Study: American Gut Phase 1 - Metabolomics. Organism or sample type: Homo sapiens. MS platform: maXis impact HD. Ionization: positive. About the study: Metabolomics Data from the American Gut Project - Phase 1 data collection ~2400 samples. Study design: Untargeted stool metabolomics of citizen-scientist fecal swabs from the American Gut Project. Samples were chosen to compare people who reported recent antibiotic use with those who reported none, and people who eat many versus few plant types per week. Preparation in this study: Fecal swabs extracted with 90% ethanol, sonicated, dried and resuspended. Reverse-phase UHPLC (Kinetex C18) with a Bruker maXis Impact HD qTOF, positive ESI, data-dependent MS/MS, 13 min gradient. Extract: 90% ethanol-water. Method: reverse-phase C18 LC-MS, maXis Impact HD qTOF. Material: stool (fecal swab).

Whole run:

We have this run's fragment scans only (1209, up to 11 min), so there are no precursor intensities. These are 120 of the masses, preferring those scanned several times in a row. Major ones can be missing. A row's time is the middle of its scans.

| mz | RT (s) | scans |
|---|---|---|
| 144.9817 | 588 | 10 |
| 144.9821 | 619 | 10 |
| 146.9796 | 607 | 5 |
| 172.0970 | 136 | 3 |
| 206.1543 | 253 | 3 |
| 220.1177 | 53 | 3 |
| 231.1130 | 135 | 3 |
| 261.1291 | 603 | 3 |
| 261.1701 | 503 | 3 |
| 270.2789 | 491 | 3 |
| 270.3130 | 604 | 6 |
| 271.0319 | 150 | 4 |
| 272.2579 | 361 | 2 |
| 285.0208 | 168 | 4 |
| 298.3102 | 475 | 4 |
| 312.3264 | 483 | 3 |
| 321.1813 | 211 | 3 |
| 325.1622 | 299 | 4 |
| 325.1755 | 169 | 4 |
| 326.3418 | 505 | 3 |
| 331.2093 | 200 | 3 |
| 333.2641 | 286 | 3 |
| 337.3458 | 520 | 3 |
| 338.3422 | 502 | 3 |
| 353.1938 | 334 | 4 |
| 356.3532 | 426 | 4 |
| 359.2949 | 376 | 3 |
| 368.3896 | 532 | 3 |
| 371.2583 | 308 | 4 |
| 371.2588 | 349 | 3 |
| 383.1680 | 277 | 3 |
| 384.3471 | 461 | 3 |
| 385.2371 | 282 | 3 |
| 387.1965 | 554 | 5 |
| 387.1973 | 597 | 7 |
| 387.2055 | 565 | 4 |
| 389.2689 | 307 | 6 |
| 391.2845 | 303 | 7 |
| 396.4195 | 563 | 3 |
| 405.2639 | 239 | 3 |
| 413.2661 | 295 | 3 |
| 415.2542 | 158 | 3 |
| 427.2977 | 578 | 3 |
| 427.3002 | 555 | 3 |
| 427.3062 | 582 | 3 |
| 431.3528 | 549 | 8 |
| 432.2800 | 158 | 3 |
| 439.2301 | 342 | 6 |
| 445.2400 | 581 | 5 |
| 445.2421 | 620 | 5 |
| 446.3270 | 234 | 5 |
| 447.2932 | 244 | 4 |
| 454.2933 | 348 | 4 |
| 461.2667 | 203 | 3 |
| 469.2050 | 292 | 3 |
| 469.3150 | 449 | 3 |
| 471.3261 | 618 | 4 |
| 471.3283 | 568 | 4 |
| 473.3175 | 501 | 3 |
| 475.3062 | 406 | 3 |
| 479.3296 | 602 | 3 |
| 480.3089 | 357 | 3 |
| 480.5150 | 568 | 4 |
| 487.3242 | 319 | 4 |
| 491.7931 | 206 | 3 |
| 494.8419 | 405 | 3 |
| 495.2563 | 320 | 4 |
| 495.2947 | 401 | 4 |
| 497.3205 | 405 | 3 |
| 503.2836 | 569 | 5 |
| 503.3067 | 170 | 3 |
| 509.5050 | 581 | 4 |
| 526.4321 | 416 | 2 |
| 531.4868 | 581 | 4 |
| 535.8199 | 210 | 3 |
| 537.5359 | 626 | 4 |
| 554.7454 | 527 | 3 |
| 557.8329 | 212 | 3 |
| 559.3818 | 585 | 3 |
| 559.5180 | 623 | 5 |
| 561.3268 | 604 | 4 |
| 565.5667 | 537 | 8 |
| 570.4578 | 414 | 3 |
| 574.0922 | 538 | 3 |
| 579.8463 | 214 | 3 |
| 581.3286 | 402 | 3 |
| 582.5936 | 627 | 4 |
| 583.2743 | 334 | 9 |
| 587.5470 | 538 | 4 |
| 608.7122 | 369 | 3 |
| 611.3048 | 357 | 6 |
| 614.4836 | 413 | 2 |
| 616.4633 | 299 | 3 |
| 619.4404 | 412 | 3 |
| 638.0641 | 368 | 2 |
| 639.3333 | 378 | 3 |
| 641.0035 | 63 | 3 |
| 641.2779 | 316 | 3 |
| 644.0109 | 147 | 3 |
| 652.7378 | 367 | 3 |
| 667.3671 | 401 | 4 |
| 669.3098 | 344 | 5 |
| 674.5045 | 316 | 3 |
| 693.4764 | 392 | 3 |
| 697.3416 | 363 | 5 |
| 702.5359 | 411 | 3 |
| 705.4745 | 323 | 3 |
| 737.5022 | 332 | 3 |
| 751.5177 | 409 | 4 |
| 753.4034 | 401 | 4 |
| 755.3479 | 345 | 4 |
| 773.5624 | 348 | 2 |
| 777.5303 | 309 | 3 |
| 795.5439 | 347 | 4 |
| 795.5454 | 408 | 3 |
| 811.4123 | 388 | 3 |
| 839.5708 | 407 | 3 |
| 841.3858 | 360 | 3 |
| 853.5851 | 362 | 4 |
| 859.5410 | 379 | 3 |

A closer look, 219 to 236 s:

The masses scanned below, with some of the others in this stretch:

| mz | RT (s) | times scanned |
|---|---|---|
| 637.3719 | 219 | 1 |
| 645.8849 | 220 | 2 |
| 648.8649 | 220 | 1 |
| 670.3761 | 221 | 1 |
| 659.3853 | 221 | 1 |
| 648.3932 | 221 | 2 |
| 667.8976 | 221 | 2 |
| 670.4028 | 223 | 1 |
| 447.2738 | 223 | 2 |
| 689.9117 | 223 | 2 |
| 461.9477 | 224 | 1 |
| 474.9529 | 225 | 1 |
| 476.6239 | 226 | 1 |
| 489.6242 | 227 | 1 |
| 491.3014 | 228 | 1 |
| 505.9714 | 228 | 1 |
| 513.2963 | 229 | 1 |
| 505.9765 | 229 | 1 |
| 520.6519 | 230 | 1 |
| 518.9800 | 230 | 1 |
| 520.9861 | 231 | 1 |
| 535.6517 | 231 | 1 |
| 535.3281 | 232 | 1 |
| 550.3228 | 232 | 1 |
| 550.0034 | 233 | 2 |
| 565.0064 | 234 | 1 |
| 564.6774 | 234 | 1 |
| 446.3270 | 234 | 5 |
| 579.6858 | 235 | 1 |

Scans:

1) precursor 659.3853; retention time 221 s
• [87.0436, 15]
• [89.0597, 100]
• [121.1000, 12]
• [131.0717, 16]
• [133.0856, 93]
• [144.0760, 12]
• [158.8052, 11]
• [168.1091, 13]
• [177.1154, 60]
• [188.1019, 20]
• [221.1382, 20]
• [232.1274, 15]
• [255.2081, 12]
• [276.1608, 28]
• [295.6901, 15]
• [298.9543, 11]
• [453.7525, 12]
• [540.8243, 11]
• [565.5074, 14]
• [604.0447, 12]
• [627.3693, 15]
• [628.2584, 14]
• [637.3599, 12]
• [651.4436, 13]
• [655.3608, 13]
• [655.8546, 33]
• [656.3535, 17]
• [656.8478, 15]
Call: Ion formula probably C32H51N8O7+. The call may need more than this one scan.
Peak assignments: 276.1608 C19H20N2+•; 188.1019 C7H14N3O3+; 177.1154 C11H15NO+•; 144.0760 C5H10N3O2+; 121.1000 C9H13+; 87.0436 C4H7O2+
Candidates for C32H50N8O7 [M+H]+, with the chance of each: CC(C)CC(NC(=O)C(Cc1cnc[nH]1)NC(=O)C(N)C(C)C)C(=O)N1CCCC1C(=O)N1CCCC1C(=O)N1CCCC1C(=O)O: 18%; CCC(C)C(NC(=O)C(Cc1cnc[nH]1)NC(=O)C(N)C(C)C)C(=O)N1CCCC1C(=O)N1CCCC1C(=O)N1CCCC1C(=O)O (in silico): 3%; none of these: 79%

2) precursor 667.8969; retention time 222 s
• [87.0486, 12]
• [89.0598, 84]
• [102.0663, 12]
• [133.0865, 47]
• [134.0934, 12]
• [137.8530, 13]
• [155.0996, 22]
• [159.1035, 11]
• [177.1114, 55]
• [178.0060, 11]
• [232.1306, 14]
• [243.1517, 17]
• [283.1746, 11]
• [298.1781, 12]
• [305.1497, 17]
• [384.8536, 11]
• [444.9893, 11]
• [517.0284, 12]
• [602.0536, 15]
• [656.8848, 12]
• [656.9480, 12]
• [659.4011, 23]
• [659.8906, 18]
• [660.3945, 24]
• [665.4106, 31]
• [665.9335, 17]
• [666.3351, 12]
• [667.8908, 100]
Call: Small ions: 133.0865 C6H13O3+, 89.0598 C4H9O2+. Commonly read as 133.0865 (polyethylene glycol unit), 89.0598 (polyethylene glycol unit), though other structures fit.

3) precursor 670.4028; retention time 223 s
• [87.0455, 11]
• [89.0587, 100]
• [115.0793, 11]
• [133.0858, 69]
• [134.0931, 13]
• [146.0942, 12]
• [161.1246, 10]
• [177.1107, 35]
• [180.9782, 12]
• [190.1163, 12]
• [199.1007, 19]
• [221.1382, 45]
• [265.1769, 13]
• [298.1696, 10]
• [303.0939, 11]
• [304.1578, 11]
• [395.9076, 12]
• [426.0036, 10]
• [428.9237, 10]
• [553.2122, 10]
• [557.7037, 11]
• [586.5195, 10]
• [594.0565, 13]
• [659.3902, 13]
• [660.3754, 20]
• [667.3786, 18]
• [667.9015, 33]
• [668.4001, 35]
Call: Ion formula probably C31H60NO14+. This scan alone may not settle the call.
Peak assignments: 303.0939 C12H17NO8+•; 298.1696 C23H22+•; 221.1382 C10H21O5+; 177.1107 C8H17O4+; 133.0858 C6H13O3+; 89.0587 C4H9O2+

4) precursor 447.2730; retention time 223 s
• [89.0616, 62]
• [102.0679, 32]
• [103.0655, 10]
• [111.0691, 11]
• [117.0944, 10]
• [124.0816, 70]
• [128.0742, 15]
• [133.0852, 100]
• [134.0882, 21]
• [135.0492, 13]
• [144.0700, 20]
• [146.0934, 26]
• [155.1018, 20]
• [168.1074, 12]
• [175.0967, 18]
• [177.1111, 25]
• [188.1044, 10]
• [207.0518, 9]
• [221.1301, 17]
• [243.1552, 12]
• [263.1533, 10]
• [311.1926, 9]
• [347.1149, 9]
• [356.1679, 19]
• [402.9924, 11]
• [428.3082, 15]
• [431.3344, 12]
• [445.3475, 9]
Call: Ion formula probably C26H39O6+. This scan alone may not settle the call. Much of the strong signal is not assigned to this ion.

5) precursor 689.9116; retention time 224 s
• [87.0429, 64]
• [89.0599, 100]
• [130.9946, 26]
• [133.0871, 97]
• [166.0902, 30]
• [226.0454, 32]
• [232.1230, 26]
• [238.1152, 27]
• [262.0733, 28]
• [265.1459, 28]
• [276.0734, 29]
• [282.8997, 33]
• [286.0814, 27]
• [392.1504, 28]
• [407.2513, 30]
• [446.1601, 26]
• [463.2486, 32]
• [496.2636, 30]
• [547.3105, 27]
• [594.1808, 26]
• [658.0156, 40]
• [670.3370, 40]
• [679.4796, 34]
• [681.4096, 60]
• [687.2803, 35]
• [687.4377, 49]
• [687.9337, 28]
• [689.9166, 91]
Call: Small ions: 89.0599 C4H9O2+, 87.0429 C4H7O2+. Commonly read as 89.0599 (polyethylene glycol unit), though other structures fit.

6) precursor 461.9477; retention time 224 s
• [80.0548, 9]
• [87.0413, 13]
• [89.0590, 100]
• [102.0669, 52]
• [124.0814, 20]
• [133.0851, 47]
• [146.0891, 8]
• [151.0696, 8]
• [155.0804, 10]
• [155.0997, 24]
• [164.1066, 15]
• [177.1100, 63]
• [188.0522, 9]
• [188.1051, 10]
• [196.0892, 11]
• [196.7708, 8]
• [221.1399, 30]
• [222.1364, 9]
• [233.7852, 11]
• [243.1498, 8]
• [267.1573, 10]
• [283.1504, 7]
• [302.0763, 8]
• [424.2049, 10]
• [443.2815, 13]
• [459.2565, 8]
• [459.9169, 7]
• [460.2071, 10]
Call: Small ions: 89.0590 C4H9O2+. Commonly read as 89.0590 (polyethylene glycol unit), though other structures fit.

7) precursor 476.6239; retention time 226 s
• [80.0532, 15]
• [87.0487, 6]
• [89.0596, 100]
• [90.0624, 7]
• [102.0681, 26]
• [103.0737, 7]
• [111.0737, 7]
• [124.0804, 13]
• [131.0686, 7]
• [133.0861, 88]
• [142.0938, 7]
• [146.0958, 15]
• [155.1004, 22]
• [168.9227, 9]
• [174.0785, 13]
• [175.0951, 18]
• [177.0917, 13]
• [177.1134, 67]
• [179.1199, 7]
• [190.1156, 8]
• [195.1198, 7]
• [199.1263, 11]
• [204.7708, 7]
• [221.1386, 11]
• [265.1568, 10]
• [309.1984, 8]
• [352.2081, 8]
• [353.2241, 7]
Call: Small ions: 146.0958 C10H12N+, 133.0861 C6H13O3+, 89.0596 C4H9O2+. Commonly read as 133.0861 (polyethylene glycol unit), 89.0596 (polyethylene glycol unit), though other structures fit.

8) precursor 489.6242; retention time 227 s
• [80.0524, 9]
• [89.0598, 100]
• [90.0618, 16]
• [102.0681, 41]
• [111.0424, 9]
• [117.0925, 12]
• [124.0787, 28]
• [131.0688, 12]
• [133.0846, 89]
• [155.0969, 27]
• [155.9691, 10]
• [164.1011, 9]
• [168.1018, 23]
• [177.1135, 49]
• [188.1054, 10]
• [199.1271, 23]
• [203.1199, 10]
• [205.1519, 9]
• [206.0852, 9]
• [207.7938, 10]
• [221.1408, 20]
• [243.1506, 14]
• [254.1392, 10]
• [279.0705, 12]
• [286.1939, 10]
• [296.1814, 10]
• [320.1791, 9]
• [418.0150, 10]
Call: Small ions: 89.0598 C4H9O2+. Commonly read as 89.0598 (polyethylene glycol unit), though other structures fit.

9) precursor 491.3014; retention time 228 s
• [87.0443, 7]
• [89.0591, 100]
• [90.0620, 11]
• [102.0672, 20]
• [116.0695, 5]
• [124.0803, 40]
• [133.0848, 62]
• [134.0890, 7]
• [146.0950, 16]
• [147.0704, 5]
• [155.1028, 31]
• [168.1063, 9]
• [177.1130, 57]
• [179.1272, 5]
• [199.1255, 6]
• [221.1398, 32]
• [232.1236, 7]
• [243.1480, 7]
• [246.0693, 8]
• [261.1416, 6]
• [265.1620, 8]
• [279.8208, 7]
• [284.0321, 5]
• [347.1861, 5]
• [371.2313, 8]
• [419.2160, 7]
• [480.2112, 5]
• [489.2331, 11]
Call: Ion formula probably C28H43O7+. This ion alone may not settle the call.

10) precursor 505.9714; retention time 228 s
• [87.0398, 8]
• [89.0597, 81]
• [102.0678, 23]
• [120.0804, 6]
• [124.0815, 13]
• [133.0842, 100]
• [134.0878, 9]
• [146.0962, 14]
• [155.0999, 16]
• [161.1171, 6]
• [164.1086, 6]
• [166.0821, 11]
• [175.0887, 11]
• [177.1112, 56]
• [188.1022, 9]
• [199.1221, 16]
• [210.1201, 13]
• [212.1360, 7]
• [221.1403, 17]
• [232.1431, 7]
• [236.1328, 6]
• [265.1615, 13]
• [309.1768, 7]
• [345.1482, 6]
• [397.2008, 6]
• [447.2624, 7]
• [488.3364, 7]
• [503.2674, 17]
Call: Small ions: 146.0962 C10H12N+, 120.0804 C8H10N+, 89.0597 C4H9O2+. Commonly read as 89.0597 (polyethylene glycol unit), though other structures fit.

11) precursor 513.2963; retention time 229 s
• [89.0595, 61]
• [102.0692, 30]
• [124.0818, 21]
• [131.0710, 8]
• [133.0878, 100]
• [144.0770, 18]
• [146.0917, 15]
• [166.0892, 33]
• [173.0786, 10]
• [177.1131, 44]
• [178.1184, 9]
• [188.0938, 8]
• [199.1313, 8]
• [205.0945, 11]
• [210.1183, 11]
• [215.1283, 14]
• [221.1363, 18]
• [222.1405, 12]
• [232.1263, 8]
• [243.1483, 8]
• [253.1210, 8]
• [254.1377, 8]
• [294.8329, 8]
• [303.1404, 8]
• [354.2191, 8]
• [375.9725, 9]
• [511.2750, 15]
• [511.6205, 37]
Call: Small ions: 146.0917 C5H12N3O2+, 131.0710 C6H11O3+, 89.0595 C4H9O2+. Commonly read as 89.0595 (polyethylene glycol unit), though other structures fit.

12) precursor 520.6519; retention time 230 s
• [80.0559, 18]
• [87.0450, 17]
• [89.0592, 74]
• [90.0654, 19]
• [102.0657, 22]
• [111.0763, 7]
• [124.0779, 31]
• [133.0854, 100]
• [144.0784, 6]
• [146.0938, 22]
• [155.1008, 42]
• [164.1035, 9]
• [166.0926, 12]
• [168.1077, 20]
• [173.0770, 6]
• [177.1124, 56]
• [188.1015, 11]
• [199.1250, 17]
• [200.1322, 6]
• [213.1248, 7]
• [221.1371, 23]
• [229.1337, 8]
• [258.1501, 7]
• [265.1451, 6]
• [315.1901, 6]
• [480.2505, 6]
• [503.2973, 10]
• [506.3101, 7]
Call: Small ions: 102.0657 C3H8N3O+, 89.0592 C4H9O2+. Commonly read as 89.0592 (polyethylene glycol unit), though other structures fit.

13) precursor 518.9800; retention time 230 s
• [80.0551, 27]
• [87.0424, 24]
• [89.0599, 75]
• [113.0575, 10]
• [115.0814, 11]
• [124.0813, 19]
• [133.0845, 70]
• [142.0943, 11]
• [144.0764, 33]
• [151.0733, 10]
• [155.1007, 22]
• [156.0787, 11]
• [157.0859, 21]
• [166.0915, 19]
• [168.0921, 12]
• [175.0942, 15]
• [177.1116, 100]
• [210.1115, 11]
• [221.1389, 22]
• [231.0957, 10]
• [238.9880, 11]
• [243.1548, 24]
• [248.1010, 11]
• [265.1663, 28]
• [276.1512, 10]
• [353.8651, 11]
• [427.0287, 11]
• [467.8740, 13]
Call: Small ions: 157.0859 C8H13O3+, 89.0599 C4H9O2+. Commonly read as 89.0599 (polyethylene glycol unit), though other structures fit.

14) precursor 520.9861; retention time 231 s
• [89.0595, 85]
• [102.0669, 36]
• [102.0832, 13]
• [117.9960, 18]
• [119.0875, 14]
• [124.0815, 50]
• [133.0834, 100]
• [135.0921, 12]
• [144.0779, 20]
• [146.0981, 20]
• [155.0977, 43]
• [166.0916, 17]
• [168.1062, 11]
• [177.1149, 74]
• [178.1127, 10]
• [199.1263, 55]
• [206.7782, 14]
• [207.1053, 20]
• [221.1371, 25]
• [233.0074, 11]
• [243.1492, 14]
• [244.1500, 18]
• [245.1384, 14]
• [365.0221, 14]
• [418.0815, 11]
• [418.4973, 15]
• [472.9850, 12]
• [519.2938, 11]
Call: Small ions: 89.0595 C4H9O2+. Commonly read as 89.0595 (polyethylene glycol unit), though other structures fit.

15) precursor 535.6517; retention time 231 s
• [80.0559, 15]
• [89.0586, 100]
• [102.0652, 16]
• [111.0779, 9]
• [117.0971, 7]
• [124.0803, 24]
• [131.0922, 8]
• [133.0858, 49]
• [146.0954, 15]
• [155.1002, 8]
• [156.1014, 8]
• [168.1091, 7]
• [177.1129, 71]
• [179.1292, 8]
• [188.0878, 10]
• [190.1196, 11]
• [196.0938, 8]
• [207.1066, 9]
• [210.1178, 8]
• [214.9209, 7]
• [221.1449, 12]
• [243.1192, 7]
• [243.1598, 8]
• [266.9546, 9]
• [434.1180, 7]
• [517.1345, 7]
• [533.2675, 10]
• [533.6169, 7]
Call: Small ions: 146.0954 C10H12N+, 102.0652 C3H8N3O+, 89.0586 C4H9O2+. Commonly read as 89.0586 (polyethylene glycol unit), though other structures fit.

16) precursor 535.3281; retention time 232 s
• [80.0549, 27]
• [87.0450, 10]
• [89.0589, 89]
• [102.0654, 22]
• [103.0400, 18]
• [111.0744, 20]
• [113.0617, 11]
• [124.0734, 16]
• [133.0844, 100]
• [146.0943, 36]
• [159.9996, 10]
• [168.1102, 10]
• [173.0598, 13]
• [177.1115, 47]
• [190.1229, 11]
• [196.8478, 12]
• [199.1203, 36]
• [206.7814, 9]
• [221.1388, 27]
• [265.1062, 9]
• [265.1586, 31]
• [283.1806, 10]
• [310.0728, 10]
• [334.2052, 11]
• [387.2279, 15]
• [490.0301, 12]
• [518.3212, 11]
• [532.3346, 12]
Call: Small ions: 102.0654 C3H8N3O+, 89.0589 C4H9O2+. Commonly read as 89.0589 (polyethylene glycol unit), though other structures fit.

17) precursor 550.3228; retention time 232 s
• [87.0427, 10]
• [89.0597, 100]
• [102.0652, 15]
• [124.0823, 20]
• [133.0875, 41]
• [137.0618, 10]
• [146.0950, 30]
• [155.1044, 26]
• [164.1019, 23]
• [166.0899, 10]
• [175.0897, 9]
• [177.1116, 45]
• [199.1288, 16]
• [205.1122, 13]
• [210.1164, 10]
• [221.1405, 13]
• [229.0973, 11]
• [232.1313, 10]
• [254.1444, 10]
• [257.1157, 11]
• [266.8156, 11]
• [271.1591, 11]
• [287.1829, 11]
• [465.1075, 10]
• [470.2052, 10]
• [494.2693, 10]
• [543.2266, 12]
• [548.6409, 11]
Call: Ion formula probably C26H48NO11+. The call may need more than this one scan.
Peak assignments: 287.1829 C15H27O5+; 257.1157 C16H17O3+; 232.1313 C14H18NO2+; 221.1405 C13H19NO2+•; 177.1116 C8H17O4+; 89.0597 C4H9O2+

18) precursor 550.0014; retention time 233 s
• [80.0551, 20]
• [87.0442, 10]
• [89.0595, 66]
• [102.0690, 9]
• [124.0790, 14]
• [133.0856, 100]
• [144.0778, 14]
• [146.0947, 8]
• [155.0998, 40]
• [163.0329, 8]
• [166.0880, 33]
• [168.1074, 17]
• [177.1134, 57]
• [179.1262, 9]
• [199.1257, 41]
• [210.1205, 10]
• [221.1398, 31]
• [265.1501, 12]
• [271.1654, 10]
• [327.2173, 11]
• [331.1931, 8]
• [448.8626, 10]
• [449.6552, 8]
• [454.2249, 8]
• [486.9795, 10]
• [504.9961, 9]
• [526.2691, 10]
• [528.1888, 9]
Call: Small ions: 89.0595 C4H9O2+, 87.0442 C4H7O2+. Commonly read as 89.0595 (polyethylene glycol unit), though other structures fit.

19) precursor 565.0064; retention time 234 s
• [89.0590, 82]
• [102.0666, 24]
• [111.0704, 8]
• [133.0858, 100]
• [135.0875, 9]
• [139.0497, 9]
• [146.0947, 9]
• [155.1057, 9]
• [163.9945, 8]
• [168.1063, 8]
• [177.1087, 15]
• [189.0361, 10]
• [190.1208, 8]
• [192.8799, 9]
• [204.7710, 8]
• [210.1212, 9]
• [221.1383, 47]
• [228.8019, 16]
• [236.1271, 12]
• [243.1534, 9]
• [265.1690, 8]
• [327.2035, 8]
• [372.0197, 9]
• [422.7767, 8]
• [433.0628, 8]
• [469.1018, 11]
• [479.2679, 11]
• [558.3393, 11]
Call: Small ions: 139.0497 C6H7N2O2+, 89.0590 C4H9O2+. Commonly read as 89.0590 (polyethylene glycol unit), though other structures fit.

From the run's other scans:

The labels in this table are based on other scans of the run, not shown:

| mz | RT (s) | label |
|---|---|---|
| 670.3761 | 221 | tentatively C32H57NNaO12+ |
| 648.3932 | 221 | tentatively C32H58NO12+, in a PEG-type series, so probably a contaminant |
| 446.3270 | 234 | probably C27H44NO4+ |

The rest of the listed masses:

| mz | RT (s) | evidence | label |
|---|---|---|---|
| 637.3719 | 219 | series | likely an ethoxylated polymer, one of a series with steps of C2H4O |
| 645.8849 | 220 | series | likely an ethoxylated polymer, one of a series with steps of C2H4O |
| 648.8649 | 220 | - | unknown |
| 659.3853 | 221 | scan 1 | tentatively C32H51N8O7+ |
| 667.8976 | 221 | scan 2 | unknown |
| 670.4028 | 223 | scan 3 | tentatively C31H60NO14+, in a PEG-type series, so probably a contaminant |
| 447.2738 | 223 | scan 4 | tentatively C26H39O6+ (the spectrum may be mixed), in a PEG-type series, so probably a contaminant |
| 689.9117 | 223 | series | likely an ethoxylated polymer, one of a series with steps of C2H4O |
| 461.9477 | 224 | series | likely an ethoxylated polymer, one of a series with steps of C2H4O |
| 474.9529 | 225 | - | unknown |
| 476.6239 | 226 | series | likely an ethoxylated polymer, one of a series with steps of C2H4O |
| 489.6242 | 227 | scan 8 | unknown |
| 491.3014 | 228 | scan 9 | tentatively C28H43O7+, in a PEG-type series, so probably a contaminant |
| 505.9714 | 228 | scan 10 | unknown |
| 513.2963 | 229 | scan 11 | unknown |
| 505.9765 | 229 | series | likely an ethoxylated polymer, one of a series with steps of C2H4O |
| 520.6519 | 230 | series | likely an ethoxylated polymer, one of a series with steps of C2H4O |
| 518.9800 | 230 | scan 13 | unknown |
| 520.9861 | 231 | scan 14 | unknown |
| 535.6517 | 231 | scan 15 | unknown |
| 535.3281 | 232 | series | likely an ethoxylated polymer, one of a series with steps of C2H4O |
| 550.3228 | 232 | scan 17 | tentatively C26H48NO11+ |
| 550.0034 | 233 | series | likely an ethoxylated polymer, one of a series with steps of C2H4O |
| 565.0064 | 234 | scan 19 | unknown |
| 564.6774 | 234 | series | likely an ethoxylated polymer, one of a series with steps of C2H4O |
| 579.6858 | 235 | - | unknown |